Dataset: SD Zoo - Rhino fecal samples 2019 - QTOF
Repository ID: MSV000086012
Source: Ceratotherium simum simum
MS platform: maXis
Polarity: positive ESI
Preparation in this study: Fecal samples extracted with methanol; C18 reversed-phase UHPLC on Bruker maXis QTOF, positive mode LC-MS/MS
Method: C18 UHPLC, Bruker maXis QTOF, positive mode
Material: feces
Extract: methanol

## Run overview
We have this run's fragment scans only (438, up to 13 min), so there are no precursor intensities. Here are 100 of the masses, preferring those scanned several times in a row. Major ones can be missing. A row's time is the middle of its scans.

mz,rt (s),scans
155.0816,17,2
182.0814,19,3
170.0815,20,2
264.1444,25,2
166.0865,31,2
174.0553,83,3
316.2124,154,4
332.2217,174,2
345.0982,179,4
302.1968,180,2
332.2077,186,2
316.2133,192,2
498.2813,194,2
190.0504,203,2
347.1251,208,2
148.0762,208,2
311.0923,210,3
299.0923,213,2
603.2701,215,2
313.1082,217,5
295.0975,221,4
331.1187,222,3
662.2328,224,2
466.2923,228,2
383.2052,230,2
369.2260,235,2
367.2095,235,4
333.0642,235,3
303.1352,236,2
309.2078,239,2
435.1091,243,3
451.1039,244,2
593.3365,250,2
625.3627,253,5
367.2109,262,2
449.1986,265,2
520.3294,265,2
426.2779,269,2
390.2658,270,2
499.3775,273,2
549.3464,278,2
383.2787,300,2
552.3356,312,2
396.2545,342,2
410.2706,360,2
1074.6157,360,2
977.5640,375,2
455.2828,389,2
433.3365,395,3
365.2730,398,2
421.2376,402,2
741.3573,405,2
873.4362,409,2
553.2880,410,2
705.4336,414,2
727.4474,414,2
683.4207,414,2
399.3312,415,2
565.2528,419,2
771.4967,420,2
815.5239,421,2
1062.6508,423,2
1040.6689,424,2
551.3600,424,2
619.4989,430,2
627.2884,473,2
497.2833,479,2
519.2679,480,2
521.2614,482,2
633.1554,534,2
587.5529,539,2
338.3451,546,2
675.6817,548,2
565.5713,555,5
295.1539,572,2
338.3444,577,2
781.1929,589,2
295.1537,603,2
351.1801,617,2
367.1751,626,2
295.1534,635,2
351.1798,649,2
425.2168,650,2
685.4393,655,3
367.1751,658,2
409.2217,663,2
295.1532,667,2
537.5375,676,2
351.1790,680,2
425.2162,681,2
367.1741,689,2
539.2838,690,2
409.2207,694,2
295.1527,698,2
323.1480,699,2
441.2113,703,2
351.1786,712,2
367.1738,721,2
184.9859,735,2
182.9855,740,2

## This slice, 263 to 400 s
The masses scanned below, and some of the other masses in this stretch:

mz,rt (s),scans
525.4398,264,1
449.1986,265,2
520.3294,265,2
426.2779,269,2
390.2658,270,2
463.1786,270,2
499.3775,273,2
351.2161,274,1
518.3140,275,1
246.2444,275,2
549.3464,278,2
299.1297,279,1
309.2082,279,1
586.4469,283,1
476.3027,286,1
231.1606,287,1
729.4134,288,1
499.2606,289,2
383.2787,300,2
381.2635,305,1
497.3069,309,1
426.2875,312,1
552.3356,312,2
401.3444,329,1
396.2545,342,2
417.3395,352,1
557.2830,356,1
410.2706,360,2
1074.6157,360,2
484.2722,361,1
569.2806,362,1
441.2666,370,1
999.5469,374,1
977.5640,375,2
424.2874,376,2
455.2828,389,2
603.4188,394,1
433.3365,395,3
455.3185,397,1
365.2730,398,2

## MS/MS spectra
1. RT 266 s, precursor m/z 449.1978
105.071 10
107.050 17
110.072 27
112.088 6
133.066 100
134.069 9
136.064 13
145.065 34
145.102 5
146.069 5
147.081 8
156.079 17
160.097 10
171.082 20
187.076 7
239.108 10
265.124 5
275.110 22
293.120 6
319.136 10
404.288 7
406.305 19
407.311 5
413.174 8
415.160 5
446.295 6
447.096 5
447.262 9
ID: Likely formula C27H28O6 ([M+H]+, ion C27H29O6+). Estimated probability 0.84.
Fragment ions: 105.071 C8H9+ | 107.050 C7H7O+ | 133.066 C9H9O+ | 145.065 C10H9O+ | 145.102 C11H13+ | 147.081 C10H11O+ | 171.082 C12H11O+ | 187.076 C12H11O2+ | 239.108 C16H15O2+ | 265.124 C18H17O2+ | 275.110 C19H15O2+ | 293.120 C19H17O3+ | 319.136 C21H19O3+ | 413.174 C27H25O4+ (loss of 2 H2O) | 415.160 C26H23O5+

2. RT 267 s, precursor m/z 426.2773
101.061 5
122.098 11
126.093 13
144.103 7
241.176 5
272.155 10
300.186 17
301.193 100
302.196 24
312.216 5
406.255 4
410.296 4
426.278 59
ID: Ion formula probably C25H36N3O3+. Estimated probability 0.69.
Fragment ions: 101.061 C5H9O2+ | 122.098 C8H12N+ | 126.093 C7H12NO+ | 144.103 C7H14NO2+ | 301.193 C18H25N2O2+ | 426.278 precursor

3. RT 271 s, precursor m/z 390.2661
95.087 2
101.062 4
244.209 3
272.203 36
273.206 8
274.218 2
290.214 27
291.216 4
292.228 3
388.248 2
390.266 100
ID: Likely formula C23H35NO4 ([M+H]+, ion C23H36NO4+). Estimated probability 0.79.
Fragment ions: 95.087 C7H11+ | 101.062 C5H9O2+ | 244.209 C17H26N+ | 272.203 C18H26NO+ | 274.218 C18H28NO+ | 290.214 C18H28NO2+ | 292.228 C18H30NO2+ (loss of C5H6O2) | 390.266 precursor

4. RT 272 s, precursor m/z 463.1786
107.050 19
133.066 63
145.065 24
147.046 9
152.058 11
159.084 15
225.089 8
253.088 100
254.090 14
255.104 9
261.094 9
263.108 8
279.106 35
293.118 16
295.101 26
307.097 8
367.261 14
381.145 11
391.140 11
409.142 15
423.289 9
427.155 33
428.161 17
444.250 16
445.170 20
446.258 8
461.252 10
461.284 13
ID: The ion is C27H27O7+. Estimated probability 0.95.
Fragment ions: 107.050 C7H7O+ | 133.066 C9H9O+ | 145.065 C10H9O+ | 147.046 C9H7O2+ | 253.088 C16H13O3+ | 255.104 C16H15O3+ | 261.094 C18H13O2+ | 263.108 C18H15O2+ | 279.106 C18H15O3+ | 293.118 C19H17O3+ | 295.101 C18H15O4+ | 307.097 C19H15O4+ | 409.142 C27H21O4+ (loss of 3 H2O) | 427.155 C27H23O5+ (loss of 2 H2O) | 445.170 C27H25O6+ (loss of H2O)

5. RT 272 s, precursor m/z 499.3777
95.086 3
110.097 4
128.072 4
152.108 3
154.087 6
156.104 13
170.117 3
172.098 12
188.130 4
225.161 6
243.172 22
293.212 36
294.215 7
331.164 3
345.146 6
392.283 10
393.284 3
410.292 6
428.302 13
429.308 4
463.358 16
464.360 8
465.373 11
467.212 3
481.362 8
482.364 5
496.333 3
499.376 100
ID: The ion is C27H51N2O6+. Estimated probability 0.95. Class: Fatty Acyls.
Fragment ions: 95.086 C7H11+ | 110.097 C7H12N+ | 128.072 C6H10NO2+ | 152.108 C9H14NO+ | 154.087 C8H12NO2+ | 156.104 C8H14NO2+ | 170.117 C9H16NO2+ | 172.098 C8H14NO3+ | 188.130 C9H18NO3+ | 225.161 C12H21N2O2+ | 243.172 C12H23N2O3+ | 410.292 C23H40NO5+ (loss of C4H11NO) | 428.302 C23H42NO6+ (loss of C4H9N) | 463.358 C27H47N2O4+ (loss of 2 H2O) | 481.362 C27H49N2O5+ (loss of H2O) | 499.376 precursor

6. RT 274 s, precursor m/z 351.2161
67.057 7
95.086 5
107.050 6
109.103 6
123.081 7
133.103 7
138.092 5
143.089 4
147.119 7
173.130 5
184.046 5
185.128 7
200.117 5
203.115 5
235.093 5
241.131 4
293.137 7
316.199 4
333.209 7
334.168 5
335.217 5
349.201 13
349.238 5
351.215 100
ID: Ion formula probably C20H31O5+.

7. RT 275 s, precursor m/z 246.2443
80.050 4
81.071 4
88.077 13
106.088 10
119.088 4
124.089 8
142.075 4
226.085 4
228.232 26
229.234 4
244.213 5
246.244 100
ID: The ion is C14H32NO2+. Estimated probability 1.00.
Fragment ions: 81.071 C6H9+ | 228.232 C14H30NO+ (loss of H2O) | 246.244 precursor

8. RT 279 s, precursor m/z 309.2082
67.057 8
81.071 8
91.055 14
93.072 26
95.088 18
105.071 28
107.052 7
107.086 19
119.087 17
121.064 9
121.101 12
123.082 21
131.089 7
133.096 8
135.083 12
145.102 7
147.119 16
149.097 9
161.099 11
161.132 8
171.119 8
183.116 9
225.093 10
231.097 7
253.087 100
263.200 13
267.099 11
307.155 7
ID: Ion formula probably C18H29O4+. Estimated probability 0.72.
Fragment ions: 81.071 C6H9+ | 91.055 C7H7+ | 93.072 C7H9+ | 95.088 C7H11+ | 105.071 C8H9+ | 107.086 C8H11+ | 119.087 C9H11+ | 121.064 C8H9O+ | 121.101 C9H13+ | 123.082 C8H11O+ | 135.083 C9H11O+ | 145.102 C11H13+ | 147.119 C11H15+ | 149.097 C10H13O+ | 161.132 C12H17+ | 263.200 C17H27O2+ (loss of CH2O2)

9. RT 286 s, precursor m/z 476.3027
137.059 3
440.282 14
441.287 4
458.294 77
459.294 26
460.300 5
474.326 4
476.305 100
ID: Likely formula C27H41NO6 ([M+H]+, ion C27H42NO6+). Estimated probability 0.85.
Fragment ions: 137.059 C8H9O2+ | 440.282 C27H38NO4+ (loss of 2 H2O) | 458.294 C27H40NO5+ (loss of H2O) | 476.305 precursor

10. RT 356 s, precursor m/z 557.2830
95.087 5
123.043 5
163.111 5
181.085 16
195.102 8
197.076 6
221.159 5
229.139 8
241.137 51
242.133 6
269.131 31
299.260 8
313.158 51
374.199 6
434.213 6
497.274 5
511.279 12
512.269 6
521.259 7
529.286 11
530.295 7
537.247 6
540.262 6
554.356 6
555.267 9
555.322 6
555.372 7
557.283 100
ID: Likely formula C32H36N4O5 ([M+H]+, ion C32H37N4O5+). This scan alone may not settle the call. Estimated probability 0.72.
Fragment ions: 95.087 C7H11+ | 195.102 C11H15O3+ | 241.137 C15H17N2O+ | 242.133 C14H16N3O+ | 374.199 C21H28NO5+ | 511.279 C31H35N4O3+ (loss of CH2O2) | 521.259 C32H33N4O3+ (loss of 2 H2O) | 529.286 C31H37N4O4+ (loss of CO) | 557.283 precursor

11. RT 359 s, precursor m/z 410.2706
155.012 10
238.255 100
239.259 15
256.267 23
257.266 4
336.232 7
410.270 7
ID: Lipid LPE O-14:1 (C19H40NO6P, [M+H]+); chains and positions are not fixed. Estimated probability 0.92.
Fragment ions: 238.255 C16H32N+ | 256.267 C16H34NO+ | 336.232 C16H35NO4P+ (loss of C3H6O2) | 410.270 precursor

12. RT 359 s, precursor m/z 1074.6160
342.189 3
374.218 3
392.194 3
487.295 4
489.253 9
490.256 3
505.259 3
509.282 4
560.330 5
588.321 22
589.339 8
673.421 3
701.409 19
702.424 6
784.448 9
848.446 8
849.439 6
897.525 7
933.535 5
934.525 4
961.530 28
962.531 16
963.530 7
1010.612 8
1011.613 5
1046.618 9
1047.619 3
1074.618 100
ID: Tentatively CCC(C)C1N=C(O)C(CC(C)C)N=C(O)C(CC[S+](C)[O-])N=C(O)C(C(C)CC)N=C(O)C(C(C)C)N=C(O)C(Cc2ccccc2)N=C(O)C(Cc2ccccc2)N=C(O)C2CCCN2C(=O)C2CCCN2C1=O or a related isomer (C56H83N9O10S, [M+H]+). Estimated probability 0.50. Class: Carboxylic acids and derivatives. This scan alone may not settle the call.
Chance of each structure for C56H83N9O10S [M+H]+: CCC(C)C1N=C(O)C(CC(C)C)N=C(O)C(CC[S+](C)[O-])N=C(O)C(C(C)CC)N=C(O)C(C(C)C)N=C(O)C(Cc2ccccc2)N=C(O)C(Cc2ccccc2)N=C(O)C2CCCN2C(=O)C2CCCN2C1=O 35% | Cyclolinopeptide C, CCC(C)C1NC(=O)C(CC[S+](C)[O-])NC(=O)C(C(C)CC)NC(=O)C(C(C)C)NC(=O)C(Cc2ccccc2)NC(=O)C(Cc2ccccc2)NC(=O)C2CCCN2C(=O)C2CCCN2C(=O)C(C(C)CC)NC1=O 11% | not listed 54%
Fragment ions: 1046.618 C55H84N9O9S+ (loss of CO) | 1074.618 precursor

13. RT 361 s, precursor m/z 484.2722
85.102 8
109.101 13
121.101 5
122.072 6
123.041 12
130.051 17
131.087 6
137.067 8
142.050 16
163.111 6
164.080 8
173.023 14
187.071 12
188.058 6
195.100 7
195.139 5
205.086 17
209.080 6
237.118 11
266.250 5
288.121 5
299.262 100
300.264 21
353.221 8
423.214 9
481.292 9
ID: A weak lead: LPS 15:0, C21H42NO9P, [M+H]+. This scan alone may not settle the call. Estimated probability 0.50.
Fragment ions: 85.102 C6H13+ | 109.101 C8H13+ | 121.101 C9H13+ | 130.051 C5H8NO3+ | 131.087 C10H11+ | 142.050 C6H8NO3+ | 163.111 C11H15O+ | 188.058 C7H10NO5+ | 195.139 C12H19O2+ | 205.086 C12H13O3+ | 209.080 C11H13O4+ | 266.250 C17H32NO+ | 288.121 C9H23NO7P+ | 299.262 C18H35O3+ | 423.214 C19H36O8P+ (loss of C2H7NO)

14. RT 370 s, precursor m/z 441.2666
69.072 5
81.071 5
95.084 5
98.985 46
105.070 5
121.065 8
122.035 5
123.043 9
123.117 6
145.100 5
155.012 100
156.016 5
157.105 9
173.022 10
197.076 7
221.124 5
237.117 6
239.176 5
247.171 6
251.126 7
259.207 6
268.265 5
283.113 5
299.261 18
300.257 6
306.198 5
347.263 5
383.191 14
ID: Ion formula probably C20H42O8P+. This scan alone may not settle the call. Estimated probability 0.70.
Chance of each structure for C20H41O8P [M+H]+: CCCCCCCCCCCCCC(=O)OCC(O)COP(=O)(O)OCC(C)O 14% | CCCCCCCCCCCCCCCC(=O)OC(COCO)COP(=O)(O)O 8% | not listed 78%
Fragment ions: 69.072 C5H9+ | 81.071 C6H9+ | 98.985 H4O4P+ | 105.070 C8H9+ | 121.065 C8H9O+ | 123.117 C9H15+ | 239.176 C11H28O3P+ | 259.207 C18H27O+ | 299.261 C18H35O3+

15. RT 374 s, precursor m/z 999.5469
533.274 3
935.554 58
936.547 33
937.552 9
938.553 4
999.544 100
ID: Ion formula probably C51H76N8NaO9S+. Another ion of the same compound would help confirm this. Estimated probability 0.72.

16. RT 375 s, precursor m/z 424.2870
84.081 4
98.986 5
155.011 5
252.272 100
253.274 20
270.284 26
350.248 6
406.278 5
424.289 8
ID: Ion formula probably C20H43NO6P+. This scan alone may not settle the call. Estimated probability 0.74.
Fragment ions: 84.081 C5H10N+ | 98.986 H4O4P+ | 155.011 C3H8O5P+ | 252.272 C17H34N+ | 270.284 C17H36NO+ | 350.248 C17H37NO4P+ (loss of C3H6O2) | 406.278 C20H41NO5P+ (loss of H2O) | 424.289 precursor

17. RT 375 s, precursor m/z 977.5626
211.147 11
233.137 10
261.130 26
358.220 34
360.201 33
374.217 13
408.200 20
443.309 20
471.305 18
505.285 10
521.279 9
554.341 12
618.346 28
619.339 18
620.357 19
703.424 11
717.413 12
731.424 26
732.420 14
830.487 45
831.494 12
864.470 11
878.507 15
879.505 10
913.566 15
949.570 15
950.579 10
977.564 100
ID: Tentatively Cyclolinopeptide E, CCC(C)C1NC(=O)C(Cc2ccccc2)NC(=O)C(C(C)CC)NC(=O)C2CCCN2C(=O)C(Cc2ccccc2)NC(=O)C(C(C)C)NC(=O)C(C(C)CC)NC(=O)C(CC[S+](C)[O-])NC1=O or a related isomer (C51H76N8O9S, [M+H]+). Estimated probability 0.51. Class: Carboxylic acids and derivatives. This scan alone may not settle the call.
Fragment ions: 949.570 C50H77N8O8S+ (loss of CO) | 977.564 precursor

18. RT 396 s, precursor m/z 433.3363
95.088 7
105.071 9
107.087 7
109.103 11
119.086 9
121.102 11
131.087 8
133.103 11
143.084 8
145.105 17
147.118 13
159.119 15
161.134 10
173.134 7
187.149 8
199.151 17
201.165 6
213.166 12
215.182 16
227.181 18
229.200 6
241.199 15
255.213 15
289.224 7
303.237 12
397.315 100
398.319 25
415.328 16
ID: [M+H-H2O]+ of C27H46O5; probably trihydroxycholestanoic acid, CC(CCCC(C)C1CCC2C3C(O)CC4CC(O)CCC4(C)C3CC(O)C12C)C(=O)O or a near isomer. Estimated probability 0.82. Class: Steroids and steroid derivatives.
Chance of each structure: trihydroxycholestanoic acid, CC(CCCC(C)C1CCC2C3C(O)CC4CC(O)CCC4(C)C3CC(O)C12C)C(=O)O as [M+H-H2O]+ 13% | 3beta,7alpha-Dihydroxy-5-cholestenoate, CC(CCCC(C)C1CCC2C3C(O)C=C4CC(O)CCC4(C)C3CCC12C)C(=O)O as [M+H]+ 4% | 3beta,4beta-dihydroxycholest-5-en-26-oate, CC(CCCC(C)C1CCC2C3CC=C4C(O)C(O)CCC4(C)C3CCC12C)C(=O)O as [M+H]+ 4% | not listed 79%
Fragment ions: 105.071 C8H9+ | 107.087 C8H11+ | 109.103 C8H13+ | 119.086 C9H11+ | 121.102 C9H13+ | 131.087 C10H11+ | 133.103 C10H13+ | 143.084 C11H11+ | 147.118 C11H15+ | 159.119 C12H15+ | 161.134 C12H17+ | 173.134 C13H17+ | 187.149 C14H19+ | 199.151 C15H19+ | 201.165 C15H21+ | 213.166 C16H21+ | 215.182 C16H23+ | 227.181 C17H23+ | 255.213 C19H27+ | 397.315 C27H41O2+ (loss of 2 H2O)

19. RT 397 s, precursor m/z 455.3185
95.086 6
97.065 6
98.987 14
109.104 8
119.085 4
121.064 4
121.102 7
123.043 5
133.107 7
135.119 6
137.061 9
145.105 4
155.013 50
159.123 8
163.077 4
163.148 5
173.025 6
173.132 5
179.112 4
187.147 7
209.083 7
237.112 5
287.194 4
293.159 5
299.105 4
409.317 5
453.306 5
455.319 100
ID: Ion formula probably C29H43O4+. This scan alone may not settle the call. Estimated probability 0.84.
Fragment ions: 95.086 C7H11+ | 97.065 C6H9O+ | 109.104 C8H13+ | 119.085 C9H11+ | 121.064 C8H9O+ | 121.102 C9H13+ | 123.043 C7H7O2+ | 135.119 C10H15+ | 137.061 C8H9O2+ | 163.077 C10H11O2+ | 163.148 C12H19+ | 173.132 C13H17+ | 187.147 C14H19+ | 209.083 C11H13O4+ | 237.112 C13H17O4+ | 455.319 precursor

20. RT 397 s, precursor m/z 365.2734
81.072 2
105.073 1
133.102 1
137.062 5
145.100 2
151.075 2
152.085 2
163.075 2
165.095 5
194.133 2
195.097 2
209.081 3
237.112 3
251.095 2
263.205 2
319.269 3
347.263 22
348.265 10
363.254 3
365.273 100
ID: Ion formula probably C22H37O4+. This scan alone may not settle the call. Estimated probability 0.54.
Fragment ions: 81.072 C6H9+ | 133.102 C10H13+ | 145.100 C11H13+ | 151.075 C9H11O2+ | 163.075 C10H11O2+ | 209.081 C11H13O4+ | 237.112 C13H17O4+ | 263.205 C17H27O2+ | 347.263 C22H35O3+ (loss of H2O) | 365.273 precursor

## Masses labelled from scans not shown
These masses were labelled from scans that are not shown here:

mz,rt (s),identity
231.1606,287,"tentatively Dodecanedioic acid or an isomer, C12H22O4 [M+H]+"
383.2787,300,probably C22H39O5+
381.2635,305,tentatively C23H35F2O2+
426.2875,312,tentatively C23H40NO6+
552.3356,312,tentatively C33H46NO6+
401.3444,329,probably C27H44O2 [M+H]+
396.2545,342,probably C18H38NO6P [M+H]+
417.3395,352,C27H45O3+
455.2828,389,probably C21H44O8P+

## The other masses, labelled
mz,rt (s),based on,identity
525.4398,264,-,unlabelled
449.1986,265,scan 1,probably C27H28O6 [M+H]+
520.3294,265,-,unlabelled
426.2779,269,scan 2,tentatively C25H36N3O3+
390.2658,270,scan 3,probably C23H35NO4 [M+H]+
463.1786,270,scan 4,C27H27O7+
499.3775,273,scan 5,C27H51N2O6+
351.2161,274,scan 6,tentatively C20H31O5+
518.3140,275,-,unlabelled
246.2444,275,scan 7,C14H32NO2+
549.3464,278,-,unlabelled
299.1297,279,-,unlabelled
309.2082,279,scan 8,tentatively C18H29O4+
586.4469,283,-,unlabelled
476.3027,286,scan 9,probably C27H41NO6 [M+H]+
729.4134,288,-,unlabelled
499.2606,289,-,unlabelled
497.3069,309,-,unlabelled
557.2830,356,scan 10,probably C32H36N4O5 [M+H]+
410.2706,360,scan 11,"LPE O-14:1, C19H40NO6P [M+H]+"
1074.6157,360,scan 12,"tentatively CCC(C)C1N=C(O)C(CC(C)C)N=C(O)C(CC[S+](C)[O-])N=C(O)C(C(C)CC)N=C(O)C(C(C)C)N=C(O)C(Cc2ccccc2)N=C(O)C(Cc2ccccc2)N=C(O)C2CCCN2C(=O)C2CCCN2C1=O or an isomer, C56H83N9O10S [M+H]+"
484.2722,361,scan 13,"tentatively LPS 15:0, C21H42NO9P [M+H]+"
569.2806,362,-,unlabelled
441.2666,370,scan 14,tentatively C20H42O8P+
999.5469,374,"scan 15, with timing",probably [M+Na]+ of the molecule that gives 977.5640 (tentatively Cyclolinopeptide E or an isomer)
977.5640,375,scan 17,"tentatively Cyclolinopeptide E or an isomer, C51H76N8O9S [M+H]+"
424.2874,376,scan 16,tentatively C20H43NO6P+
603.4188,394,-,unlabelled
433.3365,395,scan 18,"likely trihydroxycholestanoic acid or an isomer, C27H46O5 [M+H-H2O]+"
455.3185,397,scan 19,tentatively C29H43O4+
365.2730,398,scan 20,tentatively C22H37O4+

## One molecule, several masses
- At 375 s, 2 masses probably come from one molecule, tentatively Cyclolinopeptide E or an isomer (C51H76N8O9S): 977.5640 [M+H]+ and 999.5469 [M+Na]+.